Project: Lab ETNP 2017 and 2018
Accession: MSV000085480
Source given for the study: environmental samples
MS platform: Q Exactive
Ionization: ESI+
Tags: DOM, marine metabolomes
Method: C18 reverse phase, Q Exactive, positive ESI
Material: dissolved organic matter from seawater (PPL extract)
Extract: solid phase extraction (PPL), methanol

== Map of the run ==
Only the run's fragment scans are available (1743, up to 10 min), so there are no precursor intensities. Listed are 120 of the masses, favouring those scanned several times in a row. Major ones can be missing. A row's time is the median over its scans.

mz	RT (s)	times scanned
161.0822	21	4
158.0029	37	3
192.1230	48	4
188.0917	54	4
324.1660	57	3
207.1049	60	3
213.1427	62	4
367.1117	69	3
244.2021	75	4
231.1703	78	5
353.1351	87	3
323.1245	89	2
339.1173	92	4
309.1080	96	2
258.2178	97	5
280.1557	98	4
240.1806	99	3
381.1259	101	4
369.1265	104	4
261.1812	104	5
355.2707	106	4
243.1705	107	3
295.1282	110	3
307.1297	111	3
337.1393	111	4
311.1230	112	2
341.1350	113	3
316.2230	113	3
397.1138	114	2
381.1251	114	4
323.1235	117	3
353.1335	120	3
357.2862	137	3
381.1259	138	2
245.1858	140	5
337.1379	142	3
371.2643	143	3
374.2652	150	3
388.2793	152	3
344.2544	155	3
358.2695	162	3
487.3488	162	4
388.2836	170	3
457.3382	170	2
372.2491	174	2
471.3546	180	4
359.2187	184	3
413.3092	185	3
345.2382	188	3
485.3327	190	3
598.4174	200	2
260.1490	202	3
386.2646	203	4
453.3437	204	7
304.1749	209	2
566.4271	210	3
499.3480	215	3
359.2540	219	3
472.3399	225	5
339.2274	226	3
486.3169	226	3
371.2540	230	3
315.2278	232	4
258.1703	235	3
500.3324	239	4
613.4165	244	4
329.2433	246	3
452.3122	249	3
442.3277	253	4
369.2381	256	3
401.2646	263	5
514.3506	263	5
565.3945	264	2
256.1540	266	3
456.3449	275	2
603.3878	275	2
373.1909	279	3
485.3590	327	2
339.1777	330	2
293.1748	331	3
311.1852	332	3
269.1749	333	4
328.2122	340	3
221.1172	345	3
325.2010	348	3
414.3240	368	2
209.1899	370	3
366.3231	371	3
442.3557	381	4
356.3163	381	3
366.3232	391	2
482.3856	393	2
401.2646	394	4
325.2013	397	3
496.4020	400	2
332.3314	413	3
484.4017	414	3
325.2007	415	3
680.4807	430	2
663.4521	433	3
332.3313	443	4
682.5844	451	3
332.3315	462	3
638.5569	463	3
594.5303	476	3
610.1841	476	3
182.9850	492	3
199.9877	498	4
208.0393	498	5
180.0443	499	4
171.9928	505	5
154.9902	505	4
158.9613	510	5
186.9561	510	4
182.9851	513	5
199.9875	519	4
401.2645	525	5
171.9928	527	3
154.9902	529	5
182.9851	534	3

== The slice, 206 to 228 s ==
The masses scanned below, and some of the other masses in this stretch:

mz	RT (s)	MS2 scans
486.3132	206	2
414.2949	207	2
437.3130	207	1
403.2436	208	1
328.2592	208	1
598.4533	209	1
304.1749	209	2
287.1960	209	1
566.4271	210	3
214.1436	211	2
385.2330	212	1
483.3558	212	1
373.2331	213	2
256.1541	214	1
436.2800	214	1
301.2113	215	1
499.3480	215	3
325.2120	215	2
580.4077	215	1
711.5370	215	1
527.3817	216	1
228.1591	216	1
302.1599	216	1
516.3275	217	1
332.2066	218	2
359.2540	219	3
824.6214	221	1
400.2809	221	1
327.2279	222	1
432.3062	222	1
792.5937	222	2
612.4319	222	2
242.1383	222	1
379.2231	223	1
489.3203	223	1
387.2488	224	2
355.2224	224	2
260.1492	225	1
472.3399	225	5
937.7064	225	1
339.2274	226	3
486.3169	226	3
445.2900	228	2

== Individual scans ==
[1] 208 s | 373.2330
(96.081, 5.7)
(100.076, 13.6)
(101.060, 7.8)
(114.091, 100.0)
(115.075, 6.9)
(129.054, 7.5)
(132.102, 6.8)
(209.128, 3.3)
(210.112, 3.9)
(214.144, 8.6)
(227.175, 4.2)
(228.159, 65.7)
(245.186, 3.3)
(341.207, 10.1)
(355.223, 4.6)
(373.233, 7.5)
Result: Tentatively O=C(O)CCCCCNC(=O)CCCCC(=O)NCCCCCC(=O)O or a related isomer (C18H32N2O6, [M+H]+). Likely class: Carboxylic acids and derivatives.
Ranked candidates for C18H32N2O6 [M+H]+: 8% O=C(O)CCCCCNC(=O)CCCCC(=O)NCCCCCC(=O)O; 3% O=C(O)CCCCCNC(=O)CCCCCNC(=O)CCCCC(=O)O (in silico); 89% other
Annotated peaks: 96.081 C6H10N+; 100.076 C5H10NO+; 101.060 C5H9O2+; 114.091 C6H12NO+; 115.075 C6H11O2+; 129.054 C6H9O3+; 132.102 C6H14NO2+; 214.144 C11H20NO3+; 227.175 C12H23N2O2+; 228.159 C12H22NO3+; 341.207 C17H29N2O5+ loss of CH4O; 355.223 C18H31N2O5+ loss of H2O; 373.233 precursor

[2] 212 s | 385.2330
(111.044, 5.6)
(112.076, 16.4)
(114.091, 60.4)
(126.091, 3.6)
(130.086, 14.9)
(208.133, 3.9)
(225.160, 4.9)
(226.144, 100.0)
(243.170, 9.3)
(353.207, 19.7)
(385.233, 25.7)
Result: Tentative composition C19H33N2O6+.
Annotated peaks: 111.044 C6H7O2+; 112.076 C6H10NO+; 114.091 C6H12NO+; 130.086 C6H12NO2+; 225.160 C12H21N2O2+; 226.144 C12H20NO3+; 243.170 C12H23N2O3+; 353.207 C18H29N2O5+ loss of CH4O; 385.233 precursor

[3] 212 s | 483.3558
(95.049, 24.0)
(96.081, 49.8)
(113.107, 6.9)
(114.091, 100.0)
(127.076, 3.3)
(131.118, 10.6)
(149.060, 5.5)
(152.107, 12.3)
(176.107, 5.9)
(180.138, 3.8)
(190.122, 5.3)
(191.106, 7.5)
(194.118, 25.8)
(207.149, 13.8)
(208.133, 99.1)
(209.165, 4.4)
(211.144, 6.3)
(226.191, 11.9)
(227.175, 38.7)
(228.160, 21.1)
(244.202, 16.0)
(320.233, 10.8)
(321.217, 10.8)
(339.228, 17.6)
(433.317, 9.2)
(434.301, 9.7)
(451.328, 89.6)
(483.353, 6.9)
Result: Likely formula C25H46N4O5 ([M+H]+, ion C25H47N4O5+).
Annotated peaks: 95.049 C6H7O+; 96.081 C6H10N+; 113.107 C6H13N2+; 114.091 C6H12NO+; 131.118 C6H15N2O+; 149.060 C9H9O2+; 152.107 C9H14NO+; 176.107 C11H14NO+; 190.122 C12H16NO+; 191.106 C12H15O2+; 194.118 C11H16NO2+; 207.149 C12H19N2O+; 208.133 C12H18NO2+; 209.165 C12H21N2O+; 211.144 C11H19N2O2+; 226.191 C12H24N3O+; 227.175 C12H23N2O2+; 228.160 C12H22NO3+; 244.202 C12H26N3O2+; 320.233 C18H30N3O2+; 321.217 C18H29N2O3+; 339.228 C18H31N2O4+; 433.317 C24H41N4O3+; 434.301 C24H40N3O4+; 451.328 C24H43N4O4+ loss of CH4O; 483.353 precursor

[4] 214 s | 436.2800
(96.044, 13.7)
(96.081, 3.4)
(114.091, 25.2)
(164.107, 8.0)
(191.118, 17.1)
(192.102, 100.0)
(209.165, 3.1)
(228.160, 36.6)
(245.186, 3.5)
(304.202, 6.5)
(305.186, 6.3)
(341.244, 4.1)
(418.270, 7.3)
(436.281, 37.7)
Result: Likely formula C23H37N3O5 ([M+H]+, ion C23H38N3O5+).
Annotated peaks: 96.044 C5H6NO+; 114.091 C6H12NO+; 164.107 C10H14NO+; 191.118 C11H15N2O+; 192.102 C11H14NO2+; 228.160 C12H22NO3+; 304.202 C17H26N3O2+; 305.186 C17H25N2O3+; 341.244 C18H33N2O4+ loss of C5H5NO; 418.270 C23H36N3O4+ loss of H2O; 436.281 precursor

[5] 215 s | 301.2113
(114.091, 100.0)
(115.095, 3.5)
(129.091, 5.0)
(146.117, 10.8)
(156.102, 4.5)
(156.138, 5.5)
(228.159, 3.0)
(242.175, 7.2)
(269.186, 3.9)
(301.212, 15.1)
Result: Likely formula C15H28N2O4 ([M+H]+, ion C15H29N2O4+).
Ranked candidates for C15H28N2O4 [M+H]+: 8% methyl 6-(6-acetamidohexanoylamino)hexanoate, COC(=O)CCCCCNC(=O)CCCCCNC(C)=O (in silico); 3% 7-(6-acetamidohexanoylamino)heptanoic acid, CC(=O)NCCCCCC(=O)NCCCCCCC(=O)O (in silico); 89% other
Annotated peaks: 114.091 C6H12NO+; 129.091 C7H13O2+; 146.117 C7H16NO2+; 156.102 C8H14NO2+; 156.138 C9H18NO+; 242.175 C13H24NO3+ loss of C2H5NO; 301.212 precursor

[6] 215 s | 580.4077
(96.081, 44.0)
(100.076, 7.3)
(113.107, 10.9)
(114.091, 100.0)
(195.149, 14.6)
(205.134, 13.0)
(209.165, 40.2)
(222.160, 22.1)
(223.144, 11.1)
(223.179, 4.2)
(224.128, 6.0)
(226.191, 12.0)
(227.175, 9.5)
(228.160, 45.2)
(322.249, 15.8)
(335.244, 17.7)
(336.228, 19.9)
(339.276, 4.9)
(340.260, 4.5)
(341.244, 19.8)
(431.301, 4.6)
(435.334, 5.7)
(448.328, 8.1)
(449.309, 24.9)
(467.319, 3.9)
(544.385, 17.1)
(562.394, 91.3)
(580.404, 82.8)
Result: Formula candidates: C30H54N5O6+ 0.63. The first would be C30H53N5O6 as [M+H]+. Assuming C30H54N5O6+: assigned ions: 562.394 C30H52N5O5+, 544.385 C30H50N5O4+, 448.328 C24H42N5O3+, 435.334 C24H43N4O3+, 431.301 C24H39N4O3+, 341.244 C18H33N2O4+, 340.260 C18H34N3O3+, 339.276 C18H35N4O2+, 336.228 C18H30N3O3+, 322.249 C18H32N3O2+, 228.160 C12H22NO3+, 227.175 C12H23N2O2+, 226.191 C12H24N3O+, 224.128 C12H18NO3+, 223.144 C12H19N2O2+, 222.160 C12H20N3O+, 209.165 C12H21N2O+, 205.134 C12H17N2O+, 195.149 C11H19N2O+, 114.091 C6H12NO+, 113.107 C6H13N2+, 100.076 C5H10NO+, 96.081 C6H10N+. Precursor loses 2 H2O to 544.385.

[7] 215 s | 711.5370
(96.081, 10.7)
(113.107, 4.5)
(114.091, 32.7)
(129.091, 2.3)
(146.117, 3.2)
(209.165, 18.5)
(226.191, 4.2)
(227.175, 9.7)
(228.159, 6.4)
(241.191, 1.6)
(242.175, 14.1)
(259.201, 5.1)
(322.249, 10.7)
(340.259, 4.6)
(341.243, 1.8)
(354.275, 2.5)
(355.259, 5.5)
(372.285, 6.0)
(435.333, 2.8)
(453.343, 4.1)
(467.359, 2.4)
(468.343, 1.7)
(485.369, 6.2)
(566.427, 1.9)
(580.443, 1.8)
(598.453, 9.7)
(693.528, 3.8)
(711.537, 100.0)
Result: Likely formula C37H70N6O7 ([M+H]+, ion C37H71N6O7+).
Ranked candidates for C37H70N6O7 [M+H]+: 17% COC(=O)CCCCCNC(=O)CCCCCNC(=O)CCCCCNC(=O)CCCCCNC(=O)CCCCCNC(=O)CCCCCN (in silico); 83% other
Annotated peaks: 96.081 C6H10N+; 113.107 C6H13N2+; 114.091 C6H12NO+; 129.091 C7H13O2+; 146.117 C7H16NO2+; 209.165 C12H21N2O+; 226.191 C12H24N3O+; 227.175 C12H23N2O2+; 228.159 C12H22NO3+; 241.191 C13H25N2O2+; 242.175 C13H24NO3+; 259.201 C13H27N2O3+; 322.249 C18H32N3O2+; 340.259 C18H34N3O3+; 354.275 C19H36N3O3+; 372.285 C19H38N3O4+; 453.343 C24H45N4O4+; 467.359 C25H47N4O4+; 468.343 C25H46N3O5+; 485.369 C25H49N4O5+; 566.427 C30H56N5O5+; 580.443 C31H58N5O5+; 598.453 C31H60N5O6+; 693.528 C37H69N6O6+ loss of H2O; 711.537 precursor

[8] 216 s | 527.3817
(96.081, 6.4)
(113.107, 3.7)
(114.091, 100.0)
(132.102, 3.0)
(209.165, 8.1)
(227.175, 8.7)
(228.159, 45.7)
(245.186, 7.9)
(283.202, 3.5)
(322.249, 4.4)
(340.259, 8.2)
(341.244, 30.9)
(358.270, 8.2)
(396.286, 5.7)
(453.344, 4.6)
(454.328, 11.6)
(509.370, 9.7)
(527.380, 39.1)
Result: Likely formula C27H50N4O6 ([M+H]+, ion C27H51N4O6+).
Ranked candidates for C27H50N4O6 [M+H]+: 22% CCC(=O)NCCCCCC(=O)NCCCCCC(=O)NCCCCCC(=O)NCCCCCC(=O)O (in silico); 78% other
Annotated peaks: 96.081 C6H10N+; 114.091 C6H12NO+; 209.165 C12H21N2O+; 227.175 C12H23N2O2+; 228.159 C12H22NO3+; 245.186 C12H25N2O3+; 322.249 C18H32N3O2+; 340.259 C18H34N3O3+; 341.244 C18H33N2O4+; 358.270 C18H36N3O4+; 396.286 C21H38N3O4+; 453.344 C24H45N4O4+ loss of C3H6O2; 454.328 C24H44N3O5+ loss of C3H7NO; 509.370 C27H49N4O5+ loss of H2O; 527.380 precursor

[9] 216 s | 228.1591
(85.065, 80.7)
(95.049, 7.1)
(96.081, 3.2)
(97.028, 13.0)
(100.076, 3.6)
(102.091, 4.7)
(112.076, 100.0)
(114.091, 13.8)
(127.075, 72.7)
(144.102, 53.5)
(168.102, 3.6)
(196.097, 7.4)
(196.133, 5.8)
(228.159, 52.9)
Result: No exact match. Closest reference: Val-C5:0, CCCCC(=O)NC(C(=O)O)C(C)C ([M+H]+ 202.1438), shifted by +26.0157 (+C2H2). Ion C12H22NO3+, neutral C12H21NO3. Reads as C2H2 more (two carbons and a double bond). The scaffold is a hypothesis.
Annotated peaks: 85.065 C5H9O+; 100.076 C5H10NO+; 112.076 C6H10NO+; 114.091 C6H12NO+; 127.075 C7H11O2+; 144.102 C7H14NO2+ loss of C5H8O; 196.133 C11H18NO2+ loss of CH4O; 228.159 precursor

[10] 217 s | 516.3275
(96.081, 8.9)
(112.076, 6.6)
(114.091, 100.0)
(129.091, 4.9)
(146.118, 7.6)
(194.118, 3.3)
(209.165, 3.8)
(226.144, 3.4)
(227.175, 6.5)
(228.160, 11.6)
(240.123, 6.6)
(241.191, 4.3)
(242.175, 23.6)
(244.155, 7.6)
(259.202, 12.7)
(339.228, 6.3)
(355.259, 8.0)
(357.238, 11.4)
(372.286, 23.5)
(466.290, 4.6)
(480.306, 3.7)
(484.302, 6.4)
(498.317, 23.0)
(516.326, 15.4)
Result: Likely formula C25H45N3O8 ([M+H]+, ion C25H46N3O8+).
Annotated peaks: 96.081 C6H10N+; 112.076 C6H10NO+; 114.091 C6H12NO+; 129.091 C7H13O2+; 146.118 C7H16NO2+; 227.175 C12H23N2O2+; 228.160 C12H22NO3+; 240.123 C12H18NO4+; 241.191 C13H25N2O2+; 242.175 C13H24NO3+; 244.155 C12H22NO4+; 259.202 C13H27N2O3+; 339.228 C18H31N2O4+; 355.259 C19H35N2O4+; 357.238 C18H33N2O5+; 372.286 C19H38N3O4+; 466.290 C24H40N3O6+; 484.302 C24H42N3O7+ loss of CH4O; 498.317 C25H44N3O7+ loss of H2O; 516.326 precursor

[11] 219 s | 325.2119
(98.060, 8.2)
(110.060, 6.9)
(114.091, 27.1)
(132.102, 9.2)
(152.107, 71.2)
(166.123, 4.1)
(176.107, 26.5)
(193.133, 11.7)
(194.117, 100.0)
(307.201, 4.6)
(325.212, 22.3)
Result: Likely formula C17H28N2O4 ([M+H]+, ion C17H29N2O4+).
Ranked candidates for C17H28N2O4 [M+H]+: 10% C#CCCC(=O)NCCCCCC(=O)NCCCCCC(=O)O (in silico); 90% other
Annotated peaks: 98.060 C5H8NO+; 110.060 C6H8NO+; 114.091 C6H12NO+; 132.102 C6H14NO2+; 152.107 C9H14NO+; 166.123 C10H16NO+; 176.107 C11H14NO+; 193.133 C11H17N2O+; 194.117 C11H16NO2+; 307.201 C17H27N2O3+ loss of H2O; 325.212 precursor

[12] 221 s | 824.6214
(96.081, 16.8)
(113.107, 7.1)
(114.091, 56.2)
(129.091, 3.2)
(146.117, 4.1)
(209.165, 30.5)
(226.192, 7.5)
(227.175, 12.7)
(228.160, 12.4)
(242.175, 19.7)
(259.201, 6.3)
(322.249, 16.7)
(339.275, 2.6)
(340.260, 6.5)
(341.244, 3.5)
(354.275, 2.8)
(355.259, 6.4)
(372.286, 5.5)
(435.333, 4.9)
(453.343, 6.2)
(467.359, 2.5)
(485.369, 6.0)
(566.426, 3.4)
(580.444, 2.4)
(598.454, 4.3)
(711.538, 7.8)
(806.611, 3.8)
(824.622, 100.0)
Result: Tentative composition C43H82N7O8+.
Ranked candidates for C43H81N7O8 [M+H]+: 10% COC(=O)CCCCCNC(=O)CCCCCNC(=O)CCCCCNC(=O)CCCCCNC(=O)CCCCCNC(=O)CCCCCNC(=O)CCCCCN (in silico); 90% other
Annotated peaks: 96.081 C6H10N+; 113.107 C6H13N2+; 114.091 C6H12NO+; 129.091 C7H13O2+; 146.117 C7H16NO2+; 209.165 C12H21N2O+; 226.192 C12H24N3O+; 227.175 C12H23N2O2+; 228.160 C12H22NO3+; 242.175 C13H24NO3+; 259.201 C13H27N2O3+; 322.249 C18H32N3O2+; 339.275 C18H35N4O2+; 340.260 C18H34N3O3+; 354.275 C19H36N3O3+; 485.369 C25H49N4O5+; 580.444 C31H58N5O5+; 598.454 C31H60N5O6+; 711.538 C37H71N6O7+; 806.611 C43H80N7O7+ loss of H2O; 824.622 precursor

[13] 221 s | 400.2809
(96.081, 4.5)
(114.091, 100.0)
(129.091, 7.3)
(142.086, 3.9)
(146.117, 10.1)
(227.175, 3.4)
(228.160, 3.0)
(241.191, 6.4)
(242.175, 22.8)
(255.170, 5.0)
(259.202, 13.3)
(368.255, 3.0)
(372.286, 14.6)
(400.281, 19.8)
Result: Likely formula C20H37N3O5 ([M+H]+, ion C20H38N3O5+).
Ranked candidates for C20H37N3O5 [M+H]+: 17% COC(=O)CCCCCNC(=O)CCCCCNC(=O)CCCCCNC=O (in silico); 83% other
Annotated peaks: 96.081 C6H10N+; 114.091 C6H12NO+; 129.091 C7H13O2+; 146.117 C7H16NO2+; 241.191 C13H25N2O2+; 242.175 C13H24NO3+; 255.170 C13H23N2O3+; 259.202 C13H27N2O3+; 372.286 C19H38N3O4+ loss of CO; 400.281 precursor

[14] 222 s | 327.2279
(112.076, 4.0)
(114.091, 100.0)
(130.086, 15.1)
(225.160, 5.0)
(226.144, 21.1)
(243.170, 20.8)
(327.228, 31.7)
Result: The ion is C17H31N2O4+.
Annotated peaks: 112.076 C6H10NO+; 114.091 C6H12NO+; 130.086 C6H12NO2+; 225.160 C12H21N2O2+; 226.144 C12H20NO3+; 243.170 C12H23N2O3+ loss of C5H8O; 327.228 precursor

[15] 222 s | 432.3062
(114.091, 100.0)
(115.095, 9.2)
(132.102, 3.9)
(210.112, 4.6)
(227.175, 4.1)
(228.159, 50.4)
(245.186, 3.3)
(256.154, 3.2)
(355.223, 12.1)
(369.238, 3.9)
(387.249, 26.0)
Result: Tentative composition C21H42N3O6+.
Annotated peaks: 114.091 C6H12NO+; 210.112 C11H16NO3+; 227.175 C12H23N2O2+; 228.159 C12H22NO3+; 355.223 C18H31N2O5+; 387.249 C19H35N2O6+ loss of C2H7N

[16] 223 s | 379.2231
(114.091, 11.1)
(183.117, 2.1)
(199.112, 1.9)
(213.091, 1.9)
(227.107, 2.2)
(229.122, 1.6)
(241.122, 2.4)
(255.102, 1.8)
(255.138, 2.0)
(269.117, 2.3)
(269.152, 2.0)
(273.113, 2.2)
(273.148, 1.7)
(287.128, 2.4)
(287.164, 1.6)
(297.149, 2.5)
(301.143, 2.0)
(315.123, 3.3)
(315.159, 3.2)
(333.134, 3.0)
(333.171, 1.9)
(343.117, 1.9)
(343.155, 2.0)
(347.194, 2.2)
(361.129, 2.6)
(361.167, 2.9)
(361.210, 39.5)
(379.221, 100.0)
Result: Fragments with one fitting formula: 114.091 C6H12NO+.

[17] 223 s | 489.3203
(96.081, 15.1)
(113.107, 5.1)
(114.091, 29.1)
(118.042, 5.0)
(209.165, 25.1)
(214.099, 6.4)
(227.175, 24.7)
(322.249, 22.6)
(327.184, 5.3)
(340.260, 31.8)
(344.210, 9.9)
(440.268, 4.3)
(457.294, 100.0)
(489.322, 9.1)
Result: Precursor loses CH4O to 457.294. Fragments with one fitting formula: 114.091 C6H12NO+, 113.107 C6H13N2+, 96.081 C6H10N+.

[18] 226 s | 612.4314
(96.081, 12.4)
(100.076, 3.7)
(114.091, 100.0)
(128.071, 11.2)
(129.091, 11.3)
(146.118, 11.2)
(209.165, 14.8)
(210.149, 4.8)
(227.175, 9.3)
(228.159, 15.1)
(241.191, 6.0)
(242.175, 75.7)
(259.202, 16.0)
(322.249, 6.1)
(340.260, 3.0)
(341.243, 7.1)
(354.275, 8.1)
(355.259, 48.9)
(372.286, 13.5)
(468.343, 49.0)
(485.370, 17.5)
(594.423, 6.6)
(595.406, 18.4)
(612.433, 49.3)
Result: Likely formula C31H57N5O7 ([M+H]+, ion C31H58N5O7+).
Annotated peaks: 96.081 C6H10N+; 114.091 C6H12NO+; 128.071 C6H10NO2+; 129.091 C7H13O2+; 146.118 C7H16NO2+; 209.165 C12H21N2O+; 210.149 C12H20NO2+; 227.175 C12H23N2O2+; 228.159 C12H22NO3+; 241.191 C13H25N2O2+; 242.175 C13H24NO3+; 259.202 C13H27N2O3+; 322.249 C18H32N3O2+; 341.243 C18H33N2O4+; 354.275 C19H36N3O3+; 355.259 C19H35N2O4+; 372.286 C19H38N3O4+; 468.343 C25H46N3O5+; 485.370 C25H49N4O5+; 594.423 C31H56N5O6+ loss of H2O; 595.406 C31H55N4O7+ loss of NH3; 612.433 precursor

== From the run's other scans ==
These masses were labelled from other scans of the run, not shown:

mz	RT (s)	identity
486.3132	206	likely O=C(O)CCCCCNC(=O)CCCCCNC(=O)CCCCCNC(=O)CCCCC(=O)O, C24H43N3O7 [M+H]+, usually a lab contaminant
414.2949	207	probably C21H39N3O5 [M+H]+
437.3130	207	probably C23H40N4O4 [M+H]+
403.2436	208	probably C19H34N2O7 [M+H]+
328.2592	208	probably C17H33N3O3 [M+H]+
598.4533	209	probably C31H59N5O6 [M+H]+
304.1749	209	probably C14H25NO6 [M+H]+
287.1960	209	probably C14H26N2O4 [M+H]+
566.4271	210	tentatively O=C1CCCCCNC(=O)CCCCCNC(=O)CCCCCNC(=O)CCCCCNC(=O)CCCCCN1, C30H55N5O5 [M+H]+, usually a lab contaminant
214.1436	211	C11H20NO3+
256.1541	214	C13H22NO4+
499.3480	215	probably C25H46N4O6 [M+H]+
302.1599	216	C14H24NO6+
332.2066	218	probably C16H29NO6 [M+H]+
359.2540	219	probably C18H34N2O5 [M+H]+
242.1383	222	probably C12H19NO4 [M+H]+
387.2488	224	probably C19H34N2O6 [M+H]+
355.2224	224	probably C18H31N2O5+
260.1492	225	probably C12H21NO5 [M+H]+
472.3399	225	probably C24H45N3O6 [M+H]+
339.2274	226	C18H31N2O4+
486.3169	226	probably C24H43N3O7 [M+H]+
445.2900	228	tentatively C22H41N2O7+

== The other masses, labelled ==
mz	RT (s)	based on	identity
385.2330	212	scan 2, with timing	probably [M+H-H2O]+ of the molecule that gives 403.2436 (C19H34N2O7)
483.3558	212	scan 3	probably C25H46N4O5 [M+H]+
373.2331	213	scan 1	tentatively O=C(O)CCCCCNC(=O)CCCCC(=O)NCCCCCC(=O)O or an isomer, C18H32N2O6 [M+H]+, usually a lab contaminant
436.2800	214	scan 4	probably C23H37N3O5 [M+H]+
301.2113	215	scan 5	probably C15H28N2O4 [M+H]+
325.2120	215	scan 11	probably C17H28N2O4 [M+H]+
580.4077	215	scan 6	unlabelled
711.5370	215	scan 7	probably C37H70N6O7 [M+H]+
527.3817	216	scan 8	probably C27H50N4O6 [M+H]+
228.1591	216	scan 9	probably C12H21NO3 [M+H]+
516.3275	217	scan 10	probably C25H45N3O8 [M+H]+
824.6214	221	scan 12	tentatively C43H82N7O8+
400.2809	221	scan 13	probably C20H37N3O5 [M+H]+
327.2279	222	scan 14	C17H31N2O4+
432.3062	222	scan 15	tentatively C21H42N3O6+
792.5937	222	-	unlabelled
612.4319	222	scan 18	probably C31H57N5O7 [M+H]+
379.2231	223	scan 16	unlabelled
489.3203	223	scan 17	unlabelled
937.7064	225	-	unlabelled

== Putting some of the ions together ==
- At 208 s, 2 masses probably come from one molecule, C19H34N2O7: 403.2436 [M+H]+ and 385.2330 [M+H-H2O]+.